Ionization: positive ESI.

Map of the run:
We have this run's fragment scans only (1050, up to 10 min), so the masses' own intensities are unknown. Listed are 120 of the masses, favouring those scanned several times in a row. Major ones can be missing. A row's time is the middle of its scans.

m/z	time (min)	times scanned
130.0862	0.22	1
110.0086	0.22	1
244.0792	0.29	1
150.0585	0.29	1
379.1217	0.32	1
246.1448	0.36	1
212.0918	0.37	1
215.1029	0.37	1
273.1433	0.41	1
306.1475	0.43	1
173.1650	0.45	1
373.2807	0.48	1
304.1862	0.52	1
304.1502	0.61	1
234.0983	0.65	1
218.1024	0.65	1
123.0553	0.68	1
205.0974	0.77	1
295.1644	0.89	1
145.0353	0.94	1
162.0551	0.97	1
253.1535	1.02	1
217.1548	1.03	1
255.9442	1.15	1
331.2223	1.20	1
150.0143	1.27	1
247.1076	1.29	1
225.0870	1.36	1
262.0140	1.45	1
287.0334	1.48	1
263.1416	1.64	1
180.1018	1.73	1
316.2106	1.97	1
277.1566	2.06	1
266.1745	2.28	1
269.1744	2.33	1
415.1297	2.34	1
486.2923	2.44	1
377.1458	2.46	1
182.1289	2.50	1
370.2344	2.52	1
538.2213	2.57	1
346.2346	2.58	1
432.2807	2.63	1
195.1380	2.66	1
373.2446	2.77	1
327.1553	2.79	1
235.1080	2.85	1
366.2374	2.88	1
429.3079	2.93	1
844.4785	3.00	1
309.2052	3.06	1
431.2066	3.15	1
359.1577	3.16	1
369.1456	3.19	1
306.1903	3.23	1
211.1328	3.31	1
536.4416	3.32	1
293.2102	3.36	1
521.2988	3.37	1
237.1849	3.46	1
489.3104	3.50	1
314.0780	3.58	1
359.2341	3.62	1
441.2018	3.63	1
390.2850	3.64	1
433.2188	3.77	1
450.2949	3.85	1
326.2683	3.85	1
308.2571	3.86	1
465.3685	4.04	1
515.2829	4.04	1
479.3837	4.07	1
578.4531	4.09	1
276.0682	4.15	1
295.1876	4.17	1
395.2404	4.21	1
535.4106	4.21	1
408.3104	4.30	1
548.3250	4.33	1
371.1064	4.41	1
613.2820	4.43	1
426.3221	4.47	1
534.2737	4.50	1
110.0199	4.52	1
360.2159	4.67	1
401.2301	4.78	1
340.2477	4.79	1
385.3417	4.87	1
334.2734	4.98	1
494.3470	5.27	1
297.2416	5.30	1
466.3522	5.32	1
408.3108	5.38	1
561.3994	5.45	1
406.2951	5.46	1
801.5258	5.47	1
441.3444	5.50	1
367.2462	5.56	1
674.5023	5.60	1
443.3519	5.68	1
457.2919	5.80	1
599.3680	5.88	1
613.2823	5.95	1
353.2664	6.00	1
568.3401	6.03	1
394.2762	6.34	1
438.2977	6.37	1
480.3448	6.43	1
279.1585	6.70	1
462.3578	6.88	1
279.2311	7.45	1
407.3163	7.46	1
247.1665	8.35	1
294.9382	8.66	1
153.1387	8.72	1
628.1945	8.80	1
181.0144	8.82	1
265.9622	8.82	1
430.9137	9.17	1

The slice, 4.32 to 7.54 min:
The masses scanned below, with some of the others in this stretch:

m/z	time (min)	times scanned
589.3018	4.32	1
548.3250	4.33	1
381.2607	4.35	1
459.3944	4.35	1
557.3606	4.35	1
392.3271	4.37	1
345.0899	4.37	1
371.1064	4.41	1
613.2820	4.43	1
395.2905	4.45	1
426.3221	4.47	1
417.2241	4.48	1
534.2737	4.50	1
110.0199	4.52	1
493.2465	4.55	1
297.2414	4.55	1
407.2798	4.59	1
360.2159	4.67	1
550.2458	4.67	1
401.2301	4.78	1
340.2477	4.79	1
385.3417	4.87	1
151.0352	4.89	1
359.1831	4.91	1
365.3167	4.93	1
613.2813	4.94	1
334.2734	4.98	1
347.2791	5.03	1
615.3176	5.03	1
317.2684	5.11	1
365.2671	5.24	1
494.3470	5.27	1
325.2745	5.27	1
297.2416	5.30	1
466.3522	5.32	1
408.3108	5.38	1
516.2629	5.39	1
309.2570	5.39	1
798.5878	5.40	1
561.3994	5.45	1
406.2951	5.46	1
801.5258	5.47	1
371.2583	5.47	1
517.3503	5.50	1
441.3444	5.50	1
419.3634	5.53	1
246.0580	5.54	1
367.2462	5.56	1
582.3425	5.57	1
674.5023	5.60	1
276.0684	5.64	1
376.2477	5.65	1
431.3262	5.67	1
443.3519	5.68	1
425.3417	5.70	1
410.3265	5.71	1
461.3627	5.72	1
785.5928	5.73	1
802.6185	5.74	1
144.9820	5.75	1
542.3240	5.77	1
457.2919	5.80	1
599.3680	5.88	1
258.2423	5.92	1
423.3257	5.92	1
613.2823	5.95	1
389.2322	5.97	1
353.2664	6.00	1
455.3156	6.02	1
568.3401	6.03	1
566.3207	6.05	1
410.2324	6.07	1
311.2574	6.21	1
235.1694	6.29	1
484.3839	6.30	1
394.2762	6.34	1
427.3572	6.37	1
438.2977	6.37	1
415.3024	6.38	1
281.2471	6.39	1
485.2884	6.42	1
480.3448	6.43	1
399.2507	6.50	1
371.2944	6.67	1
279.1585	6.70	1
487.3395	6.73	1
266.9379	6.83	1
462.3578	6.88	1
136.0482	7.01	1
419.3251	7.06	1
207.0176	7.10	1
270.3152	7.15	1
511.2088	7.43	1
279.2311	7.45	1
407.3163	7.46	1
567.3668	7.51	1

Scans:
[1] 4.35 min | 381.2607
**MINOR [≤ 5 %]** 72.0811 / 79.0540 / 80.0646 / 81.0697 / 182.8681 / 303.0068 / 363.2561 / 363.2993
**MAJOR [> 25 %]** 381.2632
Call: Tentative composition C20H38NaO5+. This ion alone may not settle the call.

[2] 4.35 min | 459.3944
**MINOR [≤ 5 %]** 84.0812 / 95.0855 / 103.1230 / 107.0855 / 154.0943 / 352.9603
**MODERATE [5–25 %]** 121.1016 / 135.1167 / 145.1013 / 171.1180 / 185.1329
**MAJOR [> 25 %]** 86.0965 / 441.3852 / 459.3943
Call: The ion is C29H51N2O2+. Likely class: Steroids and steroid derivatives.
Fragment ions:
- 84.0812: C5H10N+
- 86.0965: C5H12N+
- 95.0855: C7H11+
- 103.1230: C5H15N2+
- 107.0855: C8H11+
- 121.1016: C9H13+
- 135.1167: C10H15+
- 145.1013: C11H13+
- 185.1329: C14H17+
- 441.3852: C29H49N2O+ loss of H2O
- 459.3943: precursor

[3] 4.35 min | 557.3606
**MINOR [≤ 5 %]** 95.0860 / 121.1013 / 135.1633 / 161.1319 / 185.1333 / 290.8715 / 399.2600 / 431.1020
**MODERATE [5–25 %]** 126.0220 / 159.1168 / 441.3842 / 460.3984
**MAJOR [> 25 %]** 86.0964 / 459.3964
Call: Small ions: 159.1168 C12H15+, 86.0964 C5H12N+. Often a marker: 86.0964 (leucine or isoleucine immonium); isomers are possible.

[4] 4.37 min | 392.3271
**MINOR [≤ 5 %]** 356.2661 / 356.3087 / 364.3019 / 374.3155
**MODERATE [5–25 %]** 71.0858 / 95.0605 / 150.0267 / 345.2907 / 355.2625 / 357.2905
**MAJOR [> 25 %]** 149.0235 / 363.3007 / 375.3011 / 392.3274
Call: Tentative composition C23H42N3O2+.
Fragment ions:
- 71.0858: C5H11+
- 95.0605: C5H7N2+
- 345.2907: C22H37N2O+ loss of CH5NO
- 357.2905: C23H37N2O+ loss of H2O + NH3
- 363.3007: C22H39N2O2+ loss of CH3N
- 374.3155: C23H40N3O+ loss of H2O
- 375.3011: C23H39N2O2+ loss of NH3
- 392.3274: precursor

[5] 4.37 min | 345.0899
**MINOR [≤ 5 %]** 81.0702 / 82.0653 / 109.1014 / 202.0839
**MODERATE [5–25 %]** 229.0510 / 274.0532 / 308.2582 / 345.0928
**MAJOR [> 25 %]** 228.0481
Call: C17H17N2O4S+; most likely C17H16N2O4S as [M+H]+. No structure assigned. A better scan would help confirm this.
Fragment ions:
- 228.0481: C13H10NOS+
- 274.0532: C14H12NO3S+ loss of C3H5NO
- 345.0928: precursor

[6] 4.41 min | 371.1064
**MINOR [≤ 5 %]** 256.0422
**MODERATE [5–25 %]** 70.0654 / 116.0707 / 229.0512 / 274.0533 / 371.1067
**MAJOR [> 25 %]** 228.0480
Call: The ion is C19H19N2O4S+. Likely class: Carboxylic acids and derivatives.
Fragment ions:
- 70.0654: C4H8N+
- 116.0707: C5H10NO2+
- 228.0480: C13H10NOS+
- 274.0533: C14H12NO3S+ loss of C5H7NO
- 371.1067: precursor

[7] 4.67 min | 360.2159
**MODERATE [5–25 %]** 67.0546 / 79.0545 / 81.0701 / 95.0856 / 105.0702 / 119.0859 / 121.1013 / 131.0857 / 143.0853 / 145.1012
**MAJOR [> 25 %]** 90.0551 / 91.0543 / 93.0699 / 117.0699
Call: The ion is C21H30NO4+. Likely class: Carboxylic acids and derivatives.
Fragment ions:
- 67.0546: C5H7+
- 79.0545: C6H7+
- 81.0701: C6H9+
- 90.0551: C3H8NO2+
- 91.0543: C7H7+
- 93.0699: C7H9+
- 95.0856: C7H11+
- 105.0702: C8H9+
- 117.0699: C9H9+
- 119.0859: C9H11+
- 121.1013: C9H13+
- 131.0857: C10H11+
- 143.0853: C11H11+
- 145.1012: C11H13+

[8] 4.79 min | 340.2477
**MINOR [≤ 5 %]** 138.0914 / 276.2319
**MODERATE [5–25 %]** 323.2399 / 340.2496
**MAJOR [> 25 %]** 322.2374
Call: C19H34NO4+; most likely C19H33NO4 as [M+H]+. No structure assigned.
Fragment ions:
- 322.2374: C19H32NO3+ loss of H2O
- 340.2496: precursor

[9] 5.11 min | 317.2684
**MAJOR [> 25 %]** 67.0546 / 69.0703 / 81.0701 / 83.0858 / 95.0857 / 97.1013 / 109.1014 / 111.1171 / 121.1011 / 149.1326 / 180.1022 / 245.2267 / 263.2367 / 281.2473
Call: C18H37O4+; most likely C18H36O4 as [M+H]+. No structure assigned. Likely class: Fatty Acyls.
Fragment ions:
- 67.0546: C5H7+
- 69.0703: C5H9+
- 81.0701: C6H9+
- 83.0858: C6H11+
- 95.0857: C7H11+
- 97.1013: C7H13+
- 109.1014: C8H13+
- 111.1171: C8H15+
- 121.1011: C9H13+
- 149.1326: C11H17+
- 245.2267: C18H29+
- 263.2367: C18H31O+ loss of 3 H2O
- 281.2473: C18H33O2+ loss of 2 H2O

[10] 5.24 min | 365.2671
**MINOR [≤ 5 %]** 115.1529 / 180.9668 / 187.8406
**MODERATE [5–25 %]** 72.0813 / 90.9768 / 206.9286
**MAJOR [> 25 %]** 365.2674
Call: Tentative composition C20H38NaO4+. This ion alone may not settle the call.

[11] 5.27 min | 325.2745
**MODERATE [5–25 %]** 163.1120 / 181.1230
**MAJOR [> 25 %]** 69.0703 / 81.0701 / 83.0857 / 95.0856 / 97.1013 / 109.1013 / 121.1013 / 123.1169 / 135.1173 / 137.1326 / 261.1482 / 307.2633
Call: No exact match. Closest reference: FA 16:1 ([M+H]+ 255.2319), shifted by +70.0419 (+C4H6O). Likely C20H36O3, observed as [M+H]+. The formula is firmer than the structure.
Fragment ions:
- 69.0703: C5H9+
- 81.0701: C6H9+
- 83.0857: C6H11+
- 95.0856: C7H11+
- 97.1013: C7H13+
- 109.1013: C8H13+
- 121.1013: C9H13+
- 123.1169: C9H15+
- 135.1173: C10H15+
- 137.1326: C10H17+
- 163.1120: C11H15O+
- 181.1230: C11H17O2+
- 307.2633: C20H35O2+ loss of H2O

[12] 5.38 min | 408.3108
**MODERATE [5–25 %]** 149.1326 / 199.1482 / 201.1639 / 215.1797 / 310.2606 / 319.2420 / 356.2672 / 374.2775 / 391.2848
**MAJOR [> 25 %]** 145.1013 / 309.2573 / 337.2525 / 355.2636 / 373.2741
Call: Formula C24H38O4, ion [M+NH4]+. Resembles 12-Ketolithocholic acid (CC(CCC(=O)O)C1CCC2C3CCC4CC(O)CCC4(C)C3CC(=O)C12C) but not peak for peak; possibly an isomer. (Steroids and steroid derivatives).
Fragment ions:
- 145.1013: C11H13+
- 149.1326: C11H17+
- 199.1482: C15H19+
- 201.1639: C15H21+
- 215.1797: C16H23+
- 309.2573: C23H33+
- 337.2525: C24H33O+
- 355.2636: C24H35O2+ loss of 2 H2O + NH3
- 373.2741: C24H37O3+ loss of H2O + NH3
- 391.2848: C24H39O4+ loss of NH3

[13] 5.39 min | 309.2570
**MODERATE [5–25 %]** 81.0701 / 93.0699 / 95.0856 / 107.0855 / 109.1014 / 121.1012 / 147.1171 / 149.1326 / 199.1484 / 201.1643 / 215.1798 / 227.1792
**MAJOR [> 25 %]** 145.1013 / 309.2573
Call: The ion is C23H33+. May be an in-source fragment.
Fragment ions:
- 81.0701: C6H9+
- 93.0699: C7H9+
- 95.0856: C7H11+
- 107.0855: C8H11+
- 109.1014: C8H13+
- 121.1012: C9H13+
- 145.1013: C11H13+
- 147.1171: C11H15+
- 149.1326: C11H17+
- 199.1484: C15H19+
- 201.1643: C15H21+
- 215.1798: C16H23+ loss of C7H10
- 227.1792: C17H23+ loss of C6H10
- 309.2573: precursor

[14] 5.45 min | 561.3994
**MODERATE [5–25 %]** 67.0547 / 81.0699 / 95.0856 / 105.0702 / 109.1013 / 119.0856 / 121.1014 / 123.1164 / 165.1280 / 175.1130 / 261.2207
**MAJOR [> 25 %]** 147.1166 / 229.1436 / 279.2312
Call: C30H57O9+; most likely C30H56O9 as [M+H]+. No structure assigned.
Fragment ions:
- 67.0547: C5H7+
- 81.0699: C6H9+
- 95.0856: C7H11+
- 105.0702: C8H9+
- 109.1013: C8H13+
- 119.0856: C9H11+
- 121.1014: C9H13+
- 123.1164: C9H15+
- 147.1166: C11H15+
- 165.1280: C11H17O+
- 229.1436: C12H21O4+
- 261.2207: C18H29O+
- 279.2312: C18H31O2+

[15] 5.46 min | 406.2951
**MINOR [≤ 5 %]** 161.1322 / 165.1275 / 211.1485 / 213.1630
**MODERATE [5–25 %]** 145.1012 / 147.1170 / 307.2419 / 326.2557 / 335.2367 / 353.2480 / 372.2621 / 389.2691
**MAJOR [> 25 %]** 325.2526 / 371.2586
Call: The ion is C24H40NO4+. Likely class: Steroids and steroid derivatives.
Fragment ions:
- 145.1012: C11H13+
- 147.1170: C11H15+
- 165.1275: C11H17O+
- 213.1630: C16H21+
- 307.2419: C23H31+
- 325.2526: C23H33O+
- 335.2367: C24H31O+
- 353.2480: C24H33O2+ loss of 2 H2O + NH3
- 371.2586: C24H35O3+ loss of H2O + NH3
- 389.2691: C24H37O4+ loss of NH3

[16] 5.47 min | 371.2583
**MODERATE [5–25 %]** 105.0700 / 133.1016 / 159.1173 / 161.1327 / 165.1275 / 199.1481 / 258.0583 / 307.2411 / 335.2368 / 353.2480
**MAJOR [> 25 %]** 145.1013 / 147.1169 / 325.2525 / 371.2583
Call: The ion is C24H35O3+. Likely class: Steroids and steroid derivatives.
Fragment ions:
- 105.0700: C8H9+
- 133.1016: C10H13+
- 145.1013: C11H13+
- 147.1169: C11H15+
- 159.1173: C12H15+
- 161.1327: C12H17+
- 165.1275: C11H17O+
- 199.1481: C15H19+
- 307.2411: C23H31+ loss of CH2O2 + H2O
- 325.2525: C23H33O+ loss of CH2O2
- 335.2368: C24H31O+ loss of 2 H2O
- 353.2480: C24H33O2+ loss of H2O
- 371.2583: precursor

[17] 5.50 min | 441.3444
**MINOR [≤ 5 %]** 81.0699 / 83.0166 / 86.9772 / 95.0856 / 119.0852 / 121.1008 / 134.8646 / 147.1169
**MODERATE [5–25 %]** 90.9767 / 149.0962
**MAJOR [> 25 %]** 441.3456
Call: The ion is C26H46N2NaO2+. This ion alone may not settle the call.
Fragment ions:
- 81.0699: C6H9+
- 95.0856: C7H11+
- 119.0852: C9H11+
- 121.1008: C9H13+
- 147.1169: C11H15+
- 149.0962: C10H13O+
- 441.3456: precursor

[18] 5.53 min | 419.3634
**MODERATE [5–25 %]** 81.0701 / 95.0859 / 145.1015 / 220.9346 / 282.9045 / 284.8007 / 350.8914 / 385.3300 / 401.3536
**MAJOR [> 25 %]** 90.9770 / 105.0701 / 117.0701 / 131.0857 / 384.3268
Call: The ion is C26H47N2O2+.
Fragment ions:
- 81.0701: C6H9+
- 95.0859: C7H11+
- 105.0701: C8H9+
- 117.0701: C9H9+
- 131.0857: C10H11+
- 145.1015: C11H13+
- 384.3268: C26H42NO+ loss of H2O + NH3
- 401.3536: C26H45N2O+ loss of H2O

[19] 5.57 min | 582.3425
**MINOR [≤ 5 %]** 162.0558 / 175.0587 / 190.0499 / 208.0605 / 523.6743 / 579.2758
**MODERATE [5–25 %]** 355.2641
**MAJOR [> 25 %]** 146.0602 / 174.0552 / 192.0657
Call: C34H48NO7+; most likely C34H47NO7 as [M+H]+. No structure assigned. Likely class: Steroids and steroid derivatives.
Fragment ions:
- 146.0602: C9H8NO+
- 174.0552: C10H8NO2+
- 192.0657: C10H10NO3+
- 355.2641: C24H35O2+
Chance of each structure for C34H47NO7 [M+H]+:
- CC(CCC(=O)O)C1CCC2C3C(O)CC4CC(OC(=O)CC5C(=O)Nc6ccccc65)CCC4(C)C3CC(O)C12C (in silico) 0.17
- something else 0.83

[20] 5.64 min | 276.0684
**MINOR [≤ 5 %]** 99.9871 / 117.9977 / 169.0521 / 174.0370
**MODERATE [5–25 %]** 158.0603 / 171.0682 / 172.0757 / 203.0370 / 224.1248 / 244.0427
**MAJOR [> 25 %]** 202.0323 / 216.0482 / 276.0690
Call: The ion is C14H14NO3S+.
Fragment ions:
- 158.0603: C10H8NO+
- 171.0682: C11H9NO+•
- 172.0757: C11H10NO+
- 202.0323: C11H8NOS+ loss of C3H6O2
- 216.0482: C12H10NOS+ loss of C2H4O2
- 244.0427: C13H10NO2S+ loss of CH4O
- 276.0690: precursor

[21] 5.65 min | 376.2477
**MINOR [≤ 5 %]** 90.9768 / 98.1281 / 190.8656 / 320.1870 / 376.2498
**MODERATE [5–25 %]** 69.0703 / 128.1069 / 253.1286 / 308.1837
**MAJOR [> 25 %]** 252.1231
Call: The ion is C22H34NO4+.
Fragment ions:
- 69.0703: C5H9+
- 128.1069: C7H14NO+
- 252.1231: C13H18NO4+
- 320.1870: C18H26NO4+ loss of C4H8
- 376.2498: precursor

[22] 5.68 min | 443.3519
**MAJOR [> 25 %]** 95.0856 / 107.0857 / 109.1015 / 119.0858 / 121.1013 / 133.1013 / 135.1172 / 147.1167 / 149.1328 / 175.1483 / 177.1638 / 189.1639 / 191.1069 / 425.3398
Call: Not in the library, but it fragments like Soyaspongenol C (CC1(C)C=CC2(C)CCC3(C)C(=CCC4C5(C)CCC(O)C(C)(CO)C5CCC43C)C2C1) offset by +1.9793 = +O -CH2. Formula C29H46O3, [M+H]+. Treat the relationship as a lead only.
Fragment ions:
- 95.0856: C7H11+
- 107.0857: C8H11+
- 109.1015: C8H13+
- 119.0858: C9H11+
- 121.1013: C9H13+
- 133.1013: C10H13+
- 135.1172: C10H15+
- 147.1167: C11H15+
- 149.1328: C11H17+
- 175.1483: C13H19+
- 177.1638: C13H21+
- 189.1639: C14H21+
- 425.3398: C29H45O2+ loss of H2O

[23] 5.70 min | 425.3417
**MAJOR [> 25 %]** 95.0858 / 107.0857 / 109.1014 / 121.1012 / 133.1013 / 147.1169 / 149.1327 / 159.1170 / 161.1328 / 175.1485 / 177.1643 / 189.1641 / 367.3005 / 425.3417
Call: Comes out with scan 22, and the two masses fit one molecule, C29H46O3, as [M+H]+ there and [M+H-H2O]+ here. So this ion is probably C29H45O2+.
Fragment ions:
- 95.0858: C7H11+
- 107.0857: C8H11+
- 109.1014: C8H13+
- 121.1012: C9H13+
- 133.1013: C10H13+
- 147.1169: C11H15+
- 149.1327: C11H17+
- 159.1170: C12H15+
- 161.1328: C12H17+
- 175.1485: C13H19+
- 177.1643: C13H21+
- 189.1641: C14H21+
- 367.3005: C26H39O+ loss of C3H6O
- 425.3417: precursor

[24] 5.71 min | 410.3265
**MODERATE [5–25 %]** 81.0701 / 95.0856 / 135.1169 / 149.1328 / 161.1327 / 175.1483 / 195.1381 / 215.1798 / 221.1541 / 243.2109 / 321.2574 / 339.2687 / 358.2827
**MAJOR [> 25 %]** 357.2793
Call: [M+NH4]+, C24H40O4, C1CC(C(C)CCC(=O)O)C2(C)C(O)CC3C(CCC4CC(O)CCC43C)C12, Deoxycholic acid [level 2] The isomer ChenoDeoxyCholic acid (CC(CCC(=O)O)C1CCC2C3C(O)CC4CC(O)CCC4(C)C3CCC12C) fits about as well. Class: Steroids and steroid derivatives.
Fragment ions:
- 81.0701: C6H9+
- 95.0856: C7H11+
- 135.1169: C10H15+
- 149.1328: C11H17+
- 161.1327: C12H17+
- 175.1483: C13H19+
- 195.1381: C12H19O2+
- 215.1798: C16H23+
- 221.1541: C14H21O2+
- 321.2574: C24H33+
- 339.2687: C24H35O+
- 357.2793: C24H37O2+ loss of 2 H2O + NH3

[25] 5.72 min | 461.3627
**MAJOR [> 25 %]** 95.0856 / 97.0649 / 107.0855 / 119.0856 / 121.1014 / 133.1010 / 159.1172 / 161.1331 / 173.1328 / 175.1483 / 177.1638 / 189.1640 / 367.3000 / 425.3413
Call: C29H49O4+; most likely C29H48O4 as [M+H]+. No structure assigned.
Fragment ions:
- 95.0856: C7H11+
- 97.0649: C6H9O+
- 107.0855: C8H11+
- 119.0856: C9H11+
- 121.1014: C9H13+
- 133.1010: C10H13+
- 159.1172: C12H15+
- 161.1331: C12H17+
- 173.1328: C13H17+
- 175.1483: C13H19+
- 177.1638: C13H21+
- 189.1640: C14H21+
- 367.3000: C26H39O+
- 425.3413: C29H45O2+ loss of 2 H2O

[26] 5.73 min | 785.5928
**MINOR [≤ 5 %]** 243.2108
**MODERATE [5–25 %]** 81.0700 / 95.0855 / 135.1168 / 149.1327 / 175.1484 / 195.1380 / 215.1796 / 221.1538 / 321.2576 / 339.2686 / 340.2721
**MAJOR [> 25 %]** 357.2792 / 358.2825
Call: Appears at about the same time as scan 24, and the two masses fit one molecule, C24H40O4, as [M+NH4]+ there and [2M+H]+ here. That would make the ion C48H81O8+.
Fragment ions:
- 81.0700: C6H9+
- 95.0855: C7H11+
- 135.1168: C10H15+
- 149.1327: C11H17+
- 175.1484: C13H19+
- 195.1380: C12H19O2+
- 215.1796: C16H23+
- 221.1538: C14H21O2+
- 243.2108: C18H27+
- 321.2576: C24H33+
- 339.2686: C24H35O+
- 357.2792: C24H37O2+

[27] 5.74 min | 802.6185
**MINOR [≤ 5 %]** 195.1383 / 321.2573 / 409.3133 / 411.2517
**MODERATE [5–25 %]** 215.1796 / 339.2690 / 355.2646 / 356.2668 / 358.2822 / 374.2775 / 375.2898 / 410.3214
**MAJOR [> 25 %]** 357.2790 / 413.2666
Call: Appears at about the same time as scan 24, and the two masses fit one molecule, C24H40O4, as [M+NH4]+ there and [2M+NH4]+ here. That would make the ion C48H84NO8+.
Fragment ions:
- 195.1383: C12H19O2+
- 215.1796: C16H23+
- 321.2573: C24H33+
- 339.2690: C24H35O+
- 355.2646: C24H35O2+
- 357.2790: C24H37O2+
- 375.2898: C24H39O3+
- 411.2517: C26H35O4+
- 413.2666: C26H37O4+

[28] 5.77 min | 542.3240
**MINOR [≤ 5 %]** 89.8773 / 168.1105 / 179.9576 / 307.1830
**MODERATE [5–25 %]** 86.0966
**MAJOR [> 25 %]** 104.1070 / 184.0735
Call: Fragments are those of a lysophosphatidylcholine. Mass fits LPC 20:5, C28H48NO7P, as [M+H]+. The chain is known only by its carbons and double bonds.
Fragment ions:
- 86.0966: C5H12N+
- 104.1070: C5H14NO+
- 184.0735: C5H15NO4P+

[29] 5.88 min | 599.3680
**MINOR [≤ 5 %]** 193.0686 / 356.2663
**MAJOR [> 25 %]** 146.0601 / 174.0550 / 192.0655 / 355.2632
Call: C34H51N2O7+; most likely C34H47NO7 as [M+NH4]+. No structure assigned. Likely class: Steroids and steroid derivatives.
Fragment ions:
- 146.0601: C9H8NO+
- 174.0550: C10H8NO2+
- 192.0655: C10H10NO3+
- 355.2632: C24H35O2+
Chance of each structure for C34H47NO7 [M+NH4]+:
- CC(CCC(=O)O)C1CCC2C3C(O)CC4CC(OC(=O)CC5C(=O)Nc6ccccc65)CCC4(C)C3CC(O)C12C (in silico) 0.15
- something else 0.85

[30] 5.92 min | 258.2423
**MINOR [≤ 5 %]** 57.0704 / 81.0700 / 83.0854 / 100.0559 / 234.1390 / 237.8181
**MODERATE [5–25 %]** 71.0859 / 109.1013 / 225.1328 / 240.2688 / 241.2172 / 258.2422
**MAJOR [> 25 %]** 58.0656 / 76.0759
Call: C15H32NO2+; most likely C15H31NO2 as [M+H]+. No structure assigned. Likely class: Fatty Acyls.
Fragment ions:
- 57.0704: C4H9+
- 58.0656: C3H8N+
- 71.0859: C5H11+
- 76.0759: C3H10NO+
- 83.0854: C6H11+
- 109.1013: C8H13+
- 241.2172: C15H29O2+ loss of NH3
- 258.2422: precursor

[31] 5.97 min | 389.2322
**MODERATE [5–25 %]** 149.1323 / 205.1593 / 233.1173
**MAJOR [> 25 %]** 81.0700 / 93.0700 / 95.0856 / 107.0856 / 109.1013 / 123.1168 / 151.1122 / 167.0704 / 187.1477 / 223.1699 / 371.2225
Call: The ion is C23H33O5+.
Fragment ions:
- 81.0700: C6H9+
- 93.0700: C7H9+
- 95.0856: C7H11+
- 107.0856: C8H11+
- 109.1013: C8H13+
- 123.1168: C9H15+
- 149.1323: C11H17+
- 151.1122: C10H15O+
- 167.0704: C9H11O3+
- 187.1477: C14H19+
- 205.1593: C14H21O+
- 223.1699: C14H23O2+
- 233.1173: C14H17O3+
- 371.2225: C23H31O4+ loss of H2O

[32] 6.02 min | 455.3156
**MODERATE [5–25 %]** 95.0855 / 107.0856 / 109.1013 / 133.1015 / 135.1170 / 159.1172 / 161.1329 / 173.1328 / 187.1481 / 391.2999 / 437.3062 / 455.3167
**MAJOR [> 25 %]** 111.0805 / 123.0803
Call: The ion is C29H43O4+.
Fragment ions:
- 95.0855: C7H11+
- 107.0856: C8H11+
- 109.1013: C8H13+
- 111.0805: C7H11O+
- 123.0803: C8H11O+
- 133.1015: C10H13+
- 135.1170: C10H15+
- 159.1172: C12H15+
- 161.1329: C12H17+
- 173.1328: C13H17+
- 187.1481: C14H19+
- 391.2999: C28H39O+ loss of CH2O2 + H2O
- 437.3062: C29H41O3+ loss of H2O
- 455.3167: precursor

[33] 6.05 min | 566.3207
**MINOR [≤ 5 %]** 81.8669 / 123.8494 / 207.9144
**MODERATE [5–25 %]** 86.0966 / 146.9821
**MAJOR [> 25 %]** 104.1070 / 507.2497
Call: Tentatively the lipid LPC 20:4 (C28H50NO7P, [M+Na]+).
Fragment ions:
- 86.0966: C5H12N+
- 104.1070: C5H14NO+
- 146.9821: C2H5NaO4P+
- 507.2497: C25H41NaO7P+ loss of C3H9N

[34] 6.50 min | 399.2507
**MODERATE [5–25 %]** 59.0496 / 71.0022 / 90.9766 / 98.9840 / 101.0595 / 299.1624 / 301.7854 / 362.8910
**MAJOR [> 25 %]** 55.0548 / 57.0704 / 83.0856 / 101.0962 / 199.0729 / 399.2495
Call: The ion is C18H40O7P+. Likely class: Organic phosphoric acids and derivatives.
Fragment ions:
- 55.0548: C4H7+
- 57.0704: C4H9+
- 59.0496: C3H7O+
- 83.0856: C6H11+
- 98.9840: H4O4P+
- 101.0595: C5H9O2+
- 101.0962: C6H13O+
- 199.0729: C6H16O5P+
- 299.1624: C12H28O6P+
- 399.2495: precursor

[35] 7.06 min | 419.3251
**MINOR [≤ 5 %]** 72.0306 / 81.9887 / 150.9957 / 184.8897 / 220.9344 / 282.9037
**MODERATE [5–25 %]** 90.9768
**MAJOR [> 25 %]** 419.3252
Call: The ion is C23H44N2NaO3+. This ion alone may not settle the call.

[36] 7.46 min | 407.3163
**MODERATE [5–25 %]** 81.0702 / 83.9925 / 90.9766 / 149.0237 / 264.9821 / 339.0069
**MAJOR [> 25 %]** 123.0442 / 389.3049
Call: C25H43O4+; most likely C25H42O4 as [M+H]+. No structure assigned.
Fragment ions:
- 81.0702: C6H9+
- 123.0442: C7H7O2+
- 149.0237: C8H5O3+
- 389.3049: C25H41O3+ loss of H2O

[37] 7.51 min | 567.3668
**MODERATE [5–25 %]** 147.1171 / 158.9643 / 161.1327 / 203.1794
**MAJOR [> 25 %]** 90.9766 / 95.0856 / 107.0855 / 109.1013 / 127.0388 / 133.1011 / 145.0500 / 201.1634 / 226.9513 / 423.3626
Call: Small ions: 161.1327 C12H17+, 147.1171 C11H15+, 133.1011 C10H13+, 109.1013 C8H13+, 107.0855 C8H11+, 95.0856 C7H11+. Candidate ion formulas, none certain: C35H51O6+ 0.49.

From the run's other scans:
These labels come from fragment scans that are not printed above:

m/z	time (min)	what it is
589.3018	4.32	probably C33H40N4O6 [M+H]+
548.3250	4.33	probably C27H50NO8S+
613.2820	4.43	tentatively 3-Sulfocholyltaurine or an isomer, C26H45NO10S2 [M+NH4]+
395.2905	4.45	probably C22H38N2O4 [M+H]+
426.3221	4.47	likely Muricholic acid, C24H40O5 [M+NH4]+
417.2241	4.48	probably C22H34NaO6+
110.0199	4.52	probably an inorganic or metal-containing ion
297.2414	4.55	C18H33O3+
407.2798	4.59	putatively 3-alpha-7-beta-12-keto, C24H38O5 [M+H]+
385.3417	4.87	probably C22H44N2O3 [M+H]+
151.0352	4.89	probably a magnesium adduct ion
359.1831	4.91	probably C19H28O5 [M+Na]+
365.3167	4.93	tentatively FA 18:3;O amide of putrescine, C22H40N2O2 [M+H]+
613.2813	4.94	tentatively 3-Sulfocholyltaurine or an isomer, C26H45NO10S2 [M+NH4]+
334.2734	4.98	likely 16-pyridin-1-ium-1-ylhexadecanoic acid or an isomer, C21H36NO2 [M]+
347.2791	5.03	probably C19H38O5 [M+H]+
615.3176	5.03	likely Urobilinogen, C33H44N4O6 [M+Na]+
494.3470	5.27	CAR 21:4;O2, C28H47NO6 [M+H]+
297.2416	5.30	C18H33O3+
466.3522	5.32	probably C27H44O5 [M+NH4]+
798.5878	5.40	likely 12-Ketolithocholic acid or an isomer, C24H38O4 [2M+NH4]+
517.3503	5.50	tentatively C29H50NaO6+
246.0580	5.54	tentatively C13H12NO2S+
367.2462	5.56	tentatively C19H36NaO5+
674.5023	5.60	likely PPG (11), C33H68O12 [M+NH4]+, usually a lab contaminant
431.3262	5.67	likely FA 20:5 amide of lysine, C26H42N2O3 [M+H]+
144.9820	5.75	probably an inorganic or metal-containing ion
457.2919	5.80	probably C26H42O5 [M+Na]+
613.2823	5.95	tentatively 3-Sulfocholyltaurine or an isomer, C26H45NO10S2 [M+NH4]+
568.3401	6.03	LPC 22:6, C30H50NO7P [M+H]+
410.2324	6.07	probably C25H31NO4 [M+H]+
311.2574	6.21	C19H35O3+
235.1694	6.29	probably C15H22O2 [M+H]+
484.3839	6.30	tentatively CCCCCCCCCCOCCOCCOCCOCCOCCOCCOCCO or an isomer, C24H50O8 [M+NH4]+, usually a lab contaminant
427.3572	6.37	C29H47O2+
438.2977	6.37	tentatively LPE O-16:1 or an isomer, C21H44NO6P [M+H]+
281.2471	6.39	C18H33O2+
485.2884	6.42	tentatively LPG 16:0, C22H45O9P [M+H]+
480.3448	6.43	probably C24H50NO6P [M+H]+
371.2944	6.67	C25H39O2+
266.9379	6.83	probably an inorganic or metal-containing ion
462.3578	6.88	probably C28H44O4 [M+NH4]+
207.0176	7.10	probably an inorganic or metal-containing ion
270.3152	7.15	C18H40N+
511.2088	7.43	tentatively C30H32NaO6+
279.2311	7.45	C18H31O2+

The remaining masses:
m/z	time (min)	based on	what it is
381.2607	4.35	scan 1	tentatively C20H38NaO5+
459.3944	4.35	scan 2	C29H51N2O2+
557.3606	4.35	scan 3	no label
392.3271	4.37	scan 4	tentatively C23H42N3O2+
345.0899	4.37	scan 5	probably C17H16N2O4S [M+H]+
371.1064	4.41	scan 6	C19H19N2O4S+
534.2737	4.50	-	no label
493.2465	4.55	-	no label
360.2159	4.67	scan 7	C21H30NO4+
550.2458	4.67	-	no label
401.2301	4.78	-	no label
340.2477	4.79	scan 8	probably C19H33NO4 [M+H]+
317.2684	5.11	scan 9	probably C18H36O4 [M+H]+
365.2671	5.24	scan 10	tentatively C20H38NaO4+
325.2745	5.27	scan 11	probably C20H36O3 [M+H]+
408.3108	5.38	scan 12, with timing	probably [M+NH4]+ of the molecule that gives 798.5878 (likely 12-Ketolithocholic acid or an isomer)
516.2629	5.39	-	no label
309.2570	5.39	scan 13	probably C23H33+
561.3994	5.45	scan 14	probably C30H56O9 [M+H]+
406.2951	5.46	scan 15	C24H40NO4+
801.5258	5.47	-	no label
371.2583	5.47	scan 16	C24H35O3+
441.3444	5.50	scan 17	probably C26H46N2NaO2+
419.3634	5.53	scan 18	C26H47N2O2+
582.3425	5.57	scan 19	probably C34H47NO7 [M+H]+
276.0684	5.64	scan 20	C14H14NO3S+
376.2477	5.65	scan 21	C22H34NO4+
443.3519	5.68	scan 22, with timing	probably [M+H-H2O]+ of the molecule that gives 461.3627 (C29H48O4)
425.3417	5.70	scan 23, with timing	probably [M+H-2H2O]+ of the molecule that gives 461.3627 (C29H48O4)
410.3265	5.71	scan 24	putatively Deoxycholic acid or an isomer, C24H40O4 [M+NH4]+
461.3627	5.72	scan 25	probably C29H48O4 [M+H]+
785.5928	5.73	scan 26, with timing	probably [2M+H]+ of the molecule that gives 410.3265 (putatively Deoxycholic acid or an isomer)
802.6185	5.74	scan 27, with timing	probably [2M+NH4]+ of the molecule that gives 410.3265 (putatively Deoxycholic acid or an isomer)
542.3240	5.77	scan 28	LPC 20:5, C28H48NO7P [M+H]+
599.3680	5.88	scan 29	probably C34H47NO7 [M+NH4]+
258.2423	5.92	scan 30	probably C15H31NO2 [M+H]+
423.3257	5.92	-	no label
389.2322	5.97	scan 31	C23H33O5+
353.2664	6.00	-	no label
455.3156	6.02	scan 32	C29H43O4+
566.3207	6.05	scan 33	tentatively LPC 20:4, C28H50NO7P [M+Na]+
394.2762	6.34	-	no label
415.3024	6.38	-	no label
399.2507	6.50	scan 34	C18H40O7P+
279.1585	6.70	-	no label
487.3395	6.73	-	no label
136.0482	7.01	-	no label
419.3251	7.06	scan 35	probably C23H44N2NaO3+
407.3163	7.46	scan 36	probably C25H42O4 [M+H]+
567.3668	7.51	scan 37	no label

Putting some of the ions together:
- At 5.40 min, 2 masses probably come from one molecule, likely 12-Ketolithocholic acid or an isomer (C24H38O4): 798.5878 [2M+NH4]+ and 408.3108 [M+NH4]+.
- At 5.71 min, 3 masses probably come from one molecule, putatively Deoxycholic acid or an isomer (C24H40O4): 410.3265 [M+NH4]+, 785.5928 [2M+H]+ and 802.6185 [2M+NH4]+.
- At 5.72 min, 3 masses probably come from one molecule, C29H48O4: 461.3627 [M+H]+, 443.3519 [M+H-H2O]+ and 425.3417 [M+H-2H2O]+.